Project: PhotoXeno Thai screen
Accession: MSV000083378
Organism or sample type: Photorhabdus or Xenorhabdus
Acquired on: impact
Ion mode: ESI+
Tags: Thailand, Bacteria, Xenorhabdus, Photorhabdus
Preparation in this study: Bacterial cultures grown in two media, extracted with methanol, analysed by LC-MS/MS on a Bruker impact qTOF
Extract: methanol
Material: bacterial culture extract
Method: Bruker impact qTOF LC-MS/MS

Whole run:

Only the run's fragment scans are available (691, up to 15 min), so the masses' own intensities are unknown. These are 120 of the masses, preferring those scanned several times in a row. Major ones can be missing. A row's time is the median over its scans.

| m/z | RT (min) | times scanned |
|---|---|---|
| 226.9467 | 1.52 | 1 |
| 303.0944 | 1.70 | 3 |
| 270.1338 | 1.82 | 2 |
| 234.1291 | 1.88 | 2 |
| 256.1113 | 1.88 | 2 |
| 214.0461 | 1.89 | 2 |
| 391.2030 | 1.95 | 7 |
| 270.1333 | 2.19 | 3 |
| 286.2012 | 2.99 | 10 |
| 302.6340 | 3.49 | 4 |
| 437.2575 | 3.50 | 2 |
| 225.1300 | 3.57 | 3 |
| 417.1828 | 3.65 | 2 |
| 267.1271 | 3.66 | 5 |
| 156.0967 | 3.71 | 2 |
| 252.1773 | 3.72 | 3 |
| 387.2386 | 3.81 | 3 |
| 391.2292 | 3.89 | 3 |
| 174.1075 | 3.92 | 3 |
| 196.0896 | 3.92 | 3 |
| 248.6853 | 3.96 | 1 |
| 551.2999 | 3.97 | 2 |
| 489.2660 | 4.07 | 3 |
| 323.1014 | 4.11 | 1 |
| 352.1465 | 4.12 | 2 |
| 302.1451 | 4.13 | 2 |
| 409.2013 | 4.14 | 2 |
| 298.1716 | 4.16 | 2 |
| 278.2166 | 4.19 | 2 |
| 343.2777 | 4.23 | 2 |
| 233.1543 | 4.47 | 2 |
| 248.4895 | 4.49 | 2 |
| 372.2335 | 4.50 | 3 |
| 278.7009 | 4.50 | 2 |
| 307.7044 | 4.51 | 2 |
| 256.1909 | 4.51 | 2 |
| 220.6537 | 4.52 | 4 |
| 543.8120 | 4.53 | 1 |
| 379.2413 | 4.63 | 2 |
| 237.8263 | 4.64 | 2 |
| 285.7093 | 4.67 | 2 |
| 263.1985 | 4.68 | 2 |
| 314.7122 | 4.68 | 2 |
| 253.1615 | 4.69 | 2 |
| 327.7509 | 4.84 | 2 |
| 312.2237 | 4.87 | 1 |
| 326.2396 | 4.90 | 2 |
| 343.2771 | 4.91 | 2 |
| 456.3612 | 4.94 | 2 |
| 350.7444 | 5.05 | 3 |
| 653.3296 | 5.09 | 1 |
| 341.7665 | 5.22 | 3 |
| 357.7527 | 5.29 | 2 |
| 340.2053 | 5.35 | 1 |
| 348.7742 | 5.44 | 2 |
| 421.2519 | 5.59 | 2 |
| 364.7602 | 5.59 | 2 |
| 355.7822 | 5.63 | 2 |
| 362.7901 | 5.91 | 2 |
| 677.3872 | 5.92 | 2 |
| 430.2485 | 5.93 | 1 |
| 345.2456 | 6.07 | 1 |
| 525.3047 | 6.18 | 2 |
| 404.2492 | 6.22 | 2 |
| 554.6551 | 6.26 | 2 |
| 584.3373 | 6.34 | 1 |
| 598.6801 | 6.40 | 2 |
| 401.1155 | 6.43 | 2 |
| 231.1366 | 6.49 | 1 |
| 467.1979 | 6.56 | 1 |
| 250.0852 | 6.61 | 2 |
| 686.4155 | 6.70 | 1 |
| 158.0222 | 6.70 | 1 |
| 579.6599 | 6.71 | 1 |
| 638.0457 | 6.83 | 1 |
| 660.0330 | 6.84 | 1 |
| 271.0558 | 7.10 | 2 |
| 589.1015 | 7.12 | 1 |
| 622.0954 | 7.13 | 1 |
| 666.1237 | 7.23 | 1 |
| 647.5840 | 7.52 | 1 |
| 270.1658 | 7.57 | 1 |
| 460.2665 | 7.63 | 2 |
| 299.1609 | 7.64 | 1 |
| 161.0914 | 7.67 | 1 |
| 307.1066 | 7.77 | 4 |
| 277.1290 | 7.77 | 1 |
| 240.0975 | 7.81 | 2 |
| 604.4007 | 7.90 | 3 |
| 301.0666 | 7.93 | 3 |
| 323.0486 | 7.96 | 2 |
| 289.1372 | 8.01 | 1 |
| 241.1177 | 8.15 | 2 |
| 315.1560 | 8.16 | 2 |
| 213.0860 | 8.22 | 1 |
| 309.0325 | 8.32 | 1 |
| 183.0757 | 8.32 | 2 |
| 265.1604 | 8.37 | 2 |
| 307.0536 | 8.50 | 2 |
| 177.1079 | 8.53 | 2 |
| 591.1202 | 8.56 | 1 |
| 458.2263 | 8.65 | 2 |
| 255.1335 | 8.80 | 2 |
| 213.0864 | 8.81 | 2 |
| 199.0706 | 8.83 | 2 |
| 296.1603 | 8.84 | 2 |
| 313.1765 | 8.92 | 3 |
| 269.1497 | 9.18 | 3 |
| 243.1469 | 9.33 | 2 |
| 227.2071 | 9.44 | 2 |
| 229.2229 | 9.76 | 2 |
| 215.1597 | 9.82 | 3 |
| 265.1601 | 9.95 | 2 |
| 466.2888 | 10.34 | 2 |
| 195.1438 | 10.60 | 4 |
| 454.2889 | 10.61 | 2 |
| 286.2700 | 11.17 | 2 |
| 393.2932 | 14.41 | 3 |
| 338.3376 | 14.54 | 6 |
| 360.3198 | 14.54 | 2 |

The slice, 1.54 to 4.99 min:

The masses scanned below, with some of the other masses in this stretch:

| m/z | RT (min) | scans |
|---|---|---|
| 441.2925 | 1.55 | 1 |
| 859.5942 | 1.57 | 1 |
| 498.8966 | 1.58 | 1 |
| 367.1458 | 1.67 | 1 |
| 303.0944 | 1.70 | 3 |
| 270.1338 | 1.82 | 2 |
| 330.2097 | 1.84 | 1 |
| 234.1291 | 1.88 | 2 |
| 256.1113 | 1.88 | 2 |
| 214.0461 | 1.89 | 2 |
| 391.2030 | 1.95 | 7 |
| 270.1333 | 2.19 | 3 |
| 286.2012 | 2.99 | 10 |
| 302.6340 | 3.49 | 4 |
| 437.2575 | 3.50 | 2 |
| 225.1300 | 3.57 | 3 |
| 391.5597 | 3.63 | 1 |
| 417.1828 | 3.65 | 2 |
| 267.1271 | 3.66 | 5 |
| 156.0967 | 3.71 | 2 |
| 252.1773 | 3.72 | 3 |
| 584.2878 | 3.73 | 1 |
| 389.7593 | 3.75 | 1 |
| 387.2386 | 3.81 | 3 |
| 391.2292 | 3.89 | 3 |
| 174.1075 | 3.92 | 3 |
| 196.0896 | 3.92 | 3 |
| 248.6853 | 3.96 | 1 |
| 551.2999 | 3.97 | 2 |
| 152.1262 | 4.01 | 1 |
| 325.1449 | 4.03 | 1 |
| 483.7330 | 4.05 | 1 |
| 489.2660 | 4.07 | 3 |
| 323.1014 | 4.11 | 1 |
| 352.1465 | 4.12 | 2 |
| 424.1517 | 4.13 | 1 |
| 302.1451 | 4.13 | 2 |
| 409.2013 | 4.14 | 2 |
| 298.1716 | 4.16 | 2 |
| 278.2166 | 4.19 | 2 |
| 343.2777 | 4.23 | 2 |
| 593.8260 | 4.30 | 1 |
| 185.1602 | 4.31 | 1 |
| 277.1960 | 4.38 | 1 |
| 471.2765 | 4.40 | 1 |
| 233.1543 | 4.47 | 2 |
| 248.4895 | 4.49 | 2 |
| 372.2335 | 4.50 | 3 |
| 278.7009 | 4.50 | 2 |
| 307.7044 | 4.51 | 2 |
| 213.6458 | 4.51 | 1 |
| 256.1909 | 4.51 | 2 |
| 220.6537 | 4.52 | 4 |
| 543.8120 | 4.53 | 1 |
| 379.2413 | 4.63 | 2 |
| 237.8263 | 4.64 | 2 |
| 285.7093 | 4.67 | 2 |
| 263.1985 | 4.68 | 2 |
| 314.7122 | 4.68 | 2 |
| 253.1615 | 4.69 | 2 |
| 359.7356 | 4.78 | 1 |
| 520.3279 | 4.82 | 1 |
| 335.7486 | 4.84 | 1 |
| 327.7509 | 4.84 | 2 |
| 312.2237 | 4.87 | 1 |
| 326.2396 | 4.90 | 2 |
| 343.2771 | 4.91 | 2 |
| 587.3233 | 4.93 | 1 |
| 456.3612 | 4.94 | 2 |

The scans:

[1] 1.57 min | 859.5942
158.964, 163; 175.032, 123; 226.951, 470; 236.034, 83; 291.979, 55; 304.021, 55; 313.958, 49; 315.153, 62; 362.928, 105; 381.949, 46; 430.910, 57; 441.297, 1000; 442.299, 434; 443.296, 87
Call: Ion formula C52H84NaO8+; adduct and structure open. (p = 0.96). Class: Benzene and substituted derivatives.
Peak formulas, by exact mass:
- 315.153: C17H24NaO4+

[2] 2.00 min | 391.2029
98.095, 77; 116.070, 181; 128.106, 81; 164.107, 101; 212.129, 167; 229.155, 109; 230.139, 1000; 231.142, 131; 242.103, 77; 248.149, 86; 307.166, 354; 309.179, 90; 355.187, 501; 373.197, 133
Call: Likely formula C17H30N2O8 ([M+H]+, ion C17H31N2O8+). (p = 0.93). Class: Carboxylic acids and derivatives.
Peak formulas, by exact mass:
- 98.095: C6H12N+
- 116.070: C5H10NO2+
- 128.106: C7H14NO+
- 164.107: C10H14NO+
- 229.155: C11H21N2O3+
- 230.139: C11H20NO4+
- 242.103: C11H16NO5+
- 248.149: C11H22NO5+
- 307.166: C16H23N2O4+
- 309.179: C16H25N2O4+
- 355.187: C17H27N2O6+ (loss of 2 H2O)
- 373.197: C17H29N2O7+ (loss of H2O)
Candidates for C17H30N2O8 [M+H]+, with the chance of each:
- CC(C)CC(NCC(=O)C(O)C(O)C(O)CO)C(=O)N1CCCC1C(=O)O (in silico) (0.17)
- CCC(C)C(NCC(=O)C(O)C(O)C(O)CO)C(=O)N1CCCC1C(=O)O (in silico) (0.03)
- other (0.80)

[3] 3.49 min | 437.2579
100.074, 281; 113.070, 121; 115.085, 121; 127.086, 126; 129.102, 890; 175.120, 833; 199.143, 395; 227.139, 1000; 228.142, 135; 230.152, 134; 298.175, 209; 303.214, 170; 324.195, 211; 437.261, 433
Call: Small ions: 115.085 C5H11N2O+. No confident formula. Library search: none.

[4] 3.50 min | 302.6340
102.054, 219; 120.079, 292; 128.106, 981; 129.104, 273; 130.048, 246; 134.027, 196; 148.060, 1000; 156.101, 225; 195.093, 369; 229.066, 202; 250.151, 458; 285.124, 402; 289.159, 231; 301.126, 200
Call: Small ions: 102.054 C4H8NO2+. No confident formula. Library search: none.

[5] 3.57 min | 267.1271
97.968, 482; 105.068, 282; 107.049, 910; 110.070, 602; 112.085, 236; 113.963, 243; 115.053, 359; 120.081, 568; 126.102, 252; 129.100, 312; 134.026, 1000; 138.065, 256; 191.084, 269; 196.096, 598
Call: No confident formula. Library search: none.

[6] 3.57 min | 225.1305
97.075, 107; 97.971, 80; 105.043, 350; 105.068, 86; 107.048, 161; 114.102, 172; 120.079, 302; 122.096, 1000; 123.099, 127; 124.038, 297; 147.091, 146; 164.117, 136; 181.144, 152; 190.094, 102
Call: Ion formula probably C10H17N4O2+. This spectrum alone may not be enough to confirm it. (p = 0.69).
Peak formulas, by exact mass:
- 97.075: C5H9N2+
- 105.043: C6H5N2+
- 105.068: C8H9+
- 107.048: C7H7O+
- 114.102: C5H12N3+
- 120.079: C8H10N+
- 122.096: C8H12N+
- 124.038: C6H6NO2+
- 147.091: C9H11N2+ (loss of CH6N2O2)
- 164.117: C9H14N3+ (loss of CH3NO2)
- 181.144: C9H17N4+ (loss of CO2)

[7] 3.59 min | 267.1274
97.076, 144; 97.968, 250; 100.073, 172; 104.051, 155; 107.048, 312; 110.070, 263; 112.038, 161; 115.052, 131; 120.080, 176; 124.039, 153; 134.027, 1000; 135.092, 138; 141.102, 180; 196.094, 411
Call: Small ions: 97.076 C5H9N2+. No confident formula. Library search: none.

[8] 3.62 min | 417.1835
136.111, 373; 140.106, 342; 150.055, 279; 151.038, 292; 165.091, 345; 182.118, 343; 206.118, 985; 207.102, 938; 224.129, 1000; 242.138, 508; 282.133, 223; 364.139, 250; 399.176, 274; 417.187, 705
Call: Ion formula probably C18H29N2O9+. (p = 0.78).
Peak formulas, by exact mass:
- 136.111: C9H14N+
- 140.106: C8H14NO+
- 150.055: C8H8NO2+
- 151.038: C8H7O3+
- 165.091: C10H13O2+
- 182.118: C10H16NO2+
- 206.118: C12H16NO2+
- 207.102: C12H15O3+
- 224.129: C12H18NO3+
- 242.138: C12H20NO4+
- 282.133: C14H20NO5+
- 364.139: C18H22NO7+ (loss of 2 H2O + NH3)
- 399.176: C18H27N2O8+ (loss of H2O)
- 417.187: C18H29N2O9+ (precursor)

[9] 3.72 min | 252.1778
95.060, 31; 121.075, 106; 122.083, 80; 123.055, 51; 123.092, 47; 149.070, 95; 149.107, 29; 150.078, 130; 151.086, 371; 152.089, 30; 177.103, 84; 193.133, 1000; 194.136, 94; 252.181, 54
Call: No confident formula. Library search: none.

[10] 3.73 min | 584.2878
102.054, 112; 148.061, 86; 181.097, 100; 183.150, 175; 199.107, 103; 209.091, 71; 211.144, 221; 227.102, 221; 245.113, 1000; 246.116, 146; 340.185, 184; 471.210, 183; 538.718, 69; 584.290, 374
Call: Likely formula C26H41N5O10 ([M+H]+, ion C26H42N5O10+). (p = 0.97).
Peak formulas, by exact mass:
- 102.054: C4H8NO2+
- 181.097: C9H13N2O2+
- 183.150: C10H19N2O+
- 199.107: C9H15N2O3+
- 209.091: C10H13N2O3+
- 227.102: C10H15N2O4+
- 584.290: C26H42N5O10+ (precursor)
Candidates for C26H41N5O10 [M+H]+, with the chance of each:
- CCC(C)C(N)C(=O)N1CCCC1C(=O)NC(CCC(=O)O)C(=O)N1CCCC1C(=O)NC(CCC(=O)O)C(=O)O (in silico) (0.10)
- CC(C)CC(N)C(=O)N1CCCC1C(=O)NC(CCC(=O)O)C(=O)N1CCCC1C(=O)NC(CCC(=O)O)C(=O)O (in silico) (0.04)
- other (0.86)

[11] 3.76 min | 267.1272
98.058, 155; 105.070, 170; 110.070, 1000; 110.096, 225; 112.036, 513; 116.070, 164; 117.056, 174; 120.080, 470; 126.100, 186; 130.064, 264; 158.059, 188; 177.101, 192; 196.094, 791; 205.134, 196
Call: No confident formula. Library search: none.

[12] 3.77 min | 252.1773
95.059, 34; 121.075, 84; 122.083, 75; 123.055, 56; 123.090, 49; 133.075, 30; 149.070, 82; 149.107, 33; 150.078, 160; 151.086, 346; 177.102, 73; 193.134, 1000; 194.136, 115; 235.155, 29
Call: No confident formula. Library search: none.

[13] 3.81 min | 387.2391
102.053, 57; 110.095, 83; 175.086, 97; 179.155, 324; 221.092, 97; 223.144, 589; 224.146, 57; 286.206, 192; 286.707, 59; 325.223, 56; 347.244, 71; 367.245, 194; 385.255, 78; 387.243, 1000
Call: Small ions: 102.053 C4H8NO2+. No confident formula. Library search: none.

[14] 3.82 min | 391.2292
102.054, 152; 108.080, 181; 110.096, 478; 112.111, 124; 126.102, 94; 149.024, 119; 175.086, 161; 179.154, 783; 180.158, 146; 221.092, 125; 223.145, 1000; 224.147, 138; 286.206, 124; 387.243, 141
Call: Small ions: 112.111 C7H14N+, 102.054 C4H8NO2+. No confident formula. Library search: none.

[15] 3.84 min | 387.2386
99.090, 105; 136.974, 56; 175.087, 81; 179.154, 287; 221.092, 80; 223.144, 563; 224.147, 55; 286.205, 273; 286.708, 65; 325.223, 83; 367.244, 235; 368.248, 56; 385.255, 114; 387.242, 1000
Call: Small ions: 99.090 C5H11N2+. No confident formula. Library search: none.

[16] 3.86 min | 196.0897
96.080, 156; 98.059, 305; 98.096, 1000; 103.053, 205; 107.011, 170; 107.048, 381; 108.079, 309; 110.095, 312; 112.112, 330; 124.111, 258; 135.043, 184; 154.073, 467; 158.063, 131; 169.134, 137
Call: No confident formula. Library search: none.

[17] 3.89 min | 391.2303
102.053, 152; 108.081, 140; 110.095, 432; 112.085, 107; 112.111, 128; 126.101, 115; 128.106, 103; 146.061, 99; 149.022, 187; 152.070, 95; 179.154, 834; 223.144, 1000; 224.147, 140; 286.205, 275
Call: Small ions: 112.111 C7H14N+, 108.081 C7H10N+, 102.053 C4H8NO2+. No confident formula. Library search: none.

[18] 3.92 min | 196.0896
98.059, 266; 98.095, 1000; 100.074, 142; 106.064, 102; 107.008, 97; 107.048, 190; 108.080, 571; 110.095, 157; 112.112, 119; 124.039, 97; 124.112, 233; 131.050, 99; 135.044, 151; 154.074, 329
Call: No confident formula. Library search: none.

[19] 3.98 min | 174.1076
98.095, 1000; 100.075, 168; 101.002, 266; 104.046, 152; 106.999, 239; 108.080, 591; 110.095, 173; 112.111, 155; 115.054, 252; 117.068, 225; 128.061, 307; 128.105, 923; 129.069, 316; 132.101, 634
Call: No confident formula. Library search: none.

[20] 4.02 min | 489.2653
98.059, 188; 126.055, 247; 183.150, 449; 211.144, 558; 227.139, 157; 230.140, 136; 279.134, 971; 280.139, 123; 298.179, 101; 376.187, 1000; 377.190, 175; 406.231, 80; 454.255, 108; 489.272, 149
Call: Likely formula C25H36N4O6 ([M+H]+, ion C25H37N4O6+). (p = 0.98). Class: Polypeptides.
Peak formulas, by exact mass:
- 98.059: C5H8NO+
- 126.055: C6H8NO2+
- 183.150: C10H19N2O+
- 211.144: C11H19N2O2+
- 227.139: C11H19N2O3+
- 298.179: C19H24NO2+
- 406.231: C21H32N3O5+ (loss of C4H5NO)
- 489.272: C25H37N4O6+ (precursor)
Candidates for C25H36N4O6 [M+H]+, with the chance of each:
- CCC(C)C(N)C(=O)N1CCCC1C(=O)N1CCCC1C(=O)NC(Cc1ccc(O)cc1)C(=O)O (in silico) (0.07)
- CC(C)CC(N)C(=O)N1CCCC1C(=O)N1CCCC1C(=O)NC(Cc1ccc(O)cc1)C(=O)O (in silico) (0.05)
- other (0.88)

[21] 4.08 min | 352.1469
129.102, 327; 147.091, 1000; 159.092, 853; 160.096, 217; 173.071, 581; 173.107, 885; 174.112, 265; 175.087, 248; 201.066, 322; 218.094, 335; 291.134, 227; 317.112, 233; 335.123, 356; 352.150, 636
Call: [M+H]+ of C16H21N3O6; best candidate, uncertain: Cc1cc2nc(C(N)=O)c(=O)n(CC(O)C(O)C(O)CO)c2cc1C. (p = 0.59).
Peak formulas, by exact mass:
- 129.102: C6H13N2O+
- 147.091: C9H11N2+
- 159.092: C10H11N2+
- 173.071: C10H9N2O+
- 173.107: C11H13N2+
- 175.087: C10H11N2O+
- 201.066: C11H9N2O2+
- 291.134: C15H19N2O4+ (loss of CH3NO2)
- 317.112: C16H17N2O5+ (loss of H2O + NH3)
- 335.123: C16H19N2O6+ (loss of NH3)
- 352.150: C16H22N3O6+ (precursor)
Candidates for C16H21N3O6 [M+H]+, with the chance of each:
- Cc1cc2nc(C(N)=O)c(=O)n(CC(O)C(O)C(O)CO)c2cc1C (0.59)
- Cc1ccc2nc(C(N)=O)c(=O)n(CC(O)C(O)C(O)CO)c2c1C (0.08)
- other (0.33)

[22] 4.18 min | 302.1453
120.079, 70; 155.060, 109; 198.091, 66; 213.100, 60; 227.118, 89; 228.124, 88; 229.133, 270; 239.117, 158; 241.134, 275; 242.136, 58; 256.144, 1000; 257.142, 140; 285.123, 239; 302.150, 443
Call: Likely calcium adduct ion: CaC13H28NO2S+. (p = 0.54)

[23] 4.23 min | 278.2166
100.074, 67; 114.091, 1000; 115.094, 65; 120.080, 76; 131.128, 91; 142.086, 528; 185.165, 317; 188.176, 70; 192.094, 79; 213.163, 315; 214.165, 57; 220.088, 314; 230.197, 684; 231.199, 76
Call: Small ions: 131.128 C5H15N4+. Candidate ion formulas, none certain: C11H28N5O3+ 0.16. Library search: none.

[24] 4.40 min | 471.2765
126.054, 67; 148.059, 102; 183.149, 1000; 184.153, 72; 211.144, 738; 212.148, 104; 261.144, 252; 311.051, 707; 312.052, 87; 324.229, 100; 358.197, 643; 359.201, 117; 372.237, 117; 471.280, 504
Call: Likely formula C22H38N4O7 ([M+H]+, ion C22H39N4O7+). (p = 0.98). Class: Polypeptides.
Peak formulas, by exact mass:
- 126.054: C6H8NO2+
- 148.059: C5H10NO4+
- 183.149: C10H19N2O+
- 211.144: C11H19N2O2+
- 261.144: C11H21N2O5+
- 372.237: C19H34NO6+ (loss of C3H5N3O)
- 471.280: C22H39N4O7+ (precursor)

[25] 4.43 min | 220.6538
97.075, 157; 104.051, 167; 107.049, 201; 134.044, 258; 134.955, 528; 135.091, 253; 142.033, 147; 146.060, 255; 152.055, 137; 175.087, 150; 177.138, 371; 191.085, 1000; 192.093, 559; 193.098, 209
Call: No confident formula. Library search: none.

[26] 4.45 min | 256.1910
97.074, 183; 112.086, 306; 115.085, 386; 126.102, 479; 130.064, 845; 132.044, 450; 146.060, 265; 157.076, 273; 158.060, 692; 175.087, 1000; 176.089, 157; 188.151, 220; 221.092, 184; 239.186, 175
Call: No confident formula. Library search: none.

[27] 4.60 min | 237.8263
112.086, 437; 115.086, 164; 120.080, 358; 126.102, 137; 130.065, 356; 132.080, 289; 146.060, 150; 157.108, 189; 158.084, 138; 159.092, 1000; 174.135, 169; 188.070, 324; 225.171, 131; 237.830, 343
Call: No confident formula. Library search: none.

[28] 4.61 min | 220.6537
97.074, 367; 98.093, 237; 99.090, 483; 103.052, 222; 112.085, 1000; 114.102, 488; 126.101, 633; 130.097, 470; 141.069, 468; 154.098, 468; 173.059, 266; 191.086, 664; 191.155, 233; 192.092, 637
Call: No confident formula. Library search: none.

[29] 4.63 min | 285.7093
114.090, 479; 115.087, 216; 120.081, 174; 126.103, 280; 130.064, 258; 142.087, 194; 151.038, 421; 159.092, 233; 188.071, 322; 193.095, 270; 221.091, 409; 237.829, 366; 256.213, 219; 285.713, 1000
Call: No confident formula. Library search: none.

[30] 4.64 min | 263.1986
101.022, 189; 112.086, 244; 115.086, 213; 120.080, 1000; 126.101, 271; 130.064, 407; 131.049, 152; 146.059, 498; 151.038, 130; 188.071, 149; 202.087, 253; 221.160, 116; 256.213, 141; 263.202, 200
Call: Small ions: 115.086 C5H11N2O+. No confident formula. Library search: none.

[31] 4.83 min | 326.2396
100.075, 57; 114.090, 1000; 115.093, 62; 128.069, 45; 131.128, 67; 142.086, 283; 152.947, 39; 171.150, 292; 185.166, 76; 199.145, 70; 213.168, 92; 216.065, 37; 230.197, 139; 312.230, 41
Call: Small ions: 131.128 C5H15N4+. Candidate ion formulas, none certain: C17H32N3O3+ 0.09. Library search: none.

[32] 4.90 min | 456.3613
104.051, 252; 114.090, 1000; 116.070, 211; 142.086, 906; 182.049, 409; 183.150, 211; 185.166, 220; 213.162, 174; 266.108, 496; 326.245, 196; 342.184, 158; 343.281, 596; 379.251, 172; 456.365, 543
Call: Small ions: 116.070 C5H10NO2+. No confident formula. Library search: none.

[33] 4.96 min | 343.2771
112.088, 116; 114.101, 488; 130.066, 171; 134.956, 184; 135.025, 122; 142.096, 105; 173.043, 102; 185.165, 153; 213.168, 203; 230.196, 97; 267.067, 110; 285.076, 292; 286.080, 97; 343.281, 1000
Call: Ion formula probably C16H35N6O2+. A better scan would help confirm this. (p = 0.76).
Peak formulas, by exact mass:
- 114.101: C5H12N3+
- 130.066: C9H8N+
- 142.096: C6H12N3O+
- 185.165: C10H21N2O+
- 213.168: C10H21N4O+
- 230.196: C10H24N5O+
- 343.281: C16H35N6O2+ (precursor)

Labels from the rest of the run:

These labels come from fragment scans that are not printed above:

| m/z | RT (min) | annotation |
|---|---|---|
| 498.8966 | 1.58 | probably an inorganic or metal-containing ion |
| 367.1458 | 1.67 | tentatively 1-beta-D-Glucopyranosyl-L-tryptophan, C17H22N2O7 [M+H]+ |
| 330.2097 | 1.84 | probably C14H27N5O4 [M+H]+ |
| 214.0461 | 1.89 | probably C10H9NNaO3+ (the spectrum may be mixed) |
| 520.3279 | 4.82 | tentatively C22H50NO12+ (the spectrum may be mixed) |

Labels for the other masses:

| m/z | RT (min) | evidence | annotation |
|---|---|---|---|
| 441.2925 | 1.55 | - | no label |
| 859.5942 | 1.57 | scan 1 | C52H84NaO8+ |
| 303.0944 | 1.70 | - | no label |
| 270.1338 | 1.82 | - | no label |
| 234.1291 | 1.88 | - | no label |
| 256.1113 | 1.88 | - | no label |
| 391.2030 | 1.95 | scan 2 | probably C17H30N2O8 [M+H]+ |
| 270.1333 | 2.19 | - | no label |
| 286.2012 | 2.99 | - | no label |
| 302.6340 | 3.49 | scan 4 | no label |
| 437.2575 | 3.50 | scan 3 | no label |
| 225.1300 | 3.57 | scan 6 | tentatively C10H17N4O2+ |
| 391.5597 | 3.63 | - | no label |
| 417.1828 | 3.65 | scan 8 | tentatively C18H29N2O9+ |
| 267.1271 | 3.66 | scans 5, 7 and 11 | no label |
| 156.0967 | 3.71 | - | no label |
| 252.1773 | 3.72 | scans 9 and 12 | no label |
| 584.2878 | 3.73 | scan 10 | probably C26H41N5O10 [M+H]+ |
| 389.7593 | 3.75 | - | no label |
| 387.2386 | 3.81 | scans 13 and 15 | no label |
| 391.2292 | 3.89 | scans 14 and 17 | no label |
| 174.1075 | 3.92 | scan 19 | no label |
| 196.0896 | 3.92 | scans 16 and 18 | no label |
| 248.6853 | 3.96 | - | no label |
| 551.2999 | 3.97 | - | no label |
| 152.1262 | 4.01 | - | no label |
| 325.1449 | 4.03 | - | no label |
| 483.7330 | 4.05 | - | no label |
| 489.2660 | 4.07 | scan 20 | probably C25H36N4O6 [M+H]+ |
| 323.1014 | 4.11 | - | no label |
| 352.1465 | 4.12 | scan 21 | tentatively Cc1cc2nc(C(N)=O)c(=O)n(CC(O)C(O)C(O)CO)c2cc1C, C16H21N3O6 [M+H]+ |
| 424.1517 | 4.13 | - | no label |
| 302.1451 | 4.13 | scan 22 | probably a calcium adduct ion |
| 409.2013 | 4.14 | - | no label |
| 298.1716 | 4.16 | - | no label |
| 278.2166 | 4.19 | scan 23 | no label |
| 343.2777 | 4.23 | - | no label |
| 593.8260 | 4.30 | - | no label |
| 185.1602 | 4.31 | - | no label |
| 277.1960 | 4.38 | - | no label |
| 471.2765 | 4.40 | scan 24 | probably C22H38N4O7 [M+H]+ |
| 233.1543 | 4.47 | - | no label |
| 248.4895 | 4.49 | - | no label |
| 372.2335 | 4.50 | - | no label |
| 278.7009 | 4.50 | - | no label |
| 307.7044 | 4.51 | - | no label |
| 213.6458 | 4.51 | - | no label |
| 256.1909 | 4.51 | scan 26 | no label |
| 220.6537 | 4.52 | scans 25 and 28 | no label |
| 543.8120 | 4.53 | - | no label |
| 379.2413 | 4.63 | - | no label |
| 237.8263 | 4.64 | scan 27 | no label |
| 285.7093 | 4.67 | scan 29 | no label |
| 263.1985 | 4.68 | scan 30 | no label |
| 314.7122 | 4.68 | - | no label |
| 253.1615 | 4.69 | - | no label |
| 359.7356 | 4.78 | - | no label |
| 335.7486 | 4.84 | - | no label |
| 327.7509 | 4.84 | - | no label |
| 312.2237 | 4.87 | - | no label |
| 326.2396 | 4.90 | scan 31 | no label |
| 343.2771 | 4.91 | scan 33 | tentatively C16H35N6O2+ |
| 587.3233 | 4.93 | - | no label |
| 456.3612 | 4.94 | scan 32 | no label |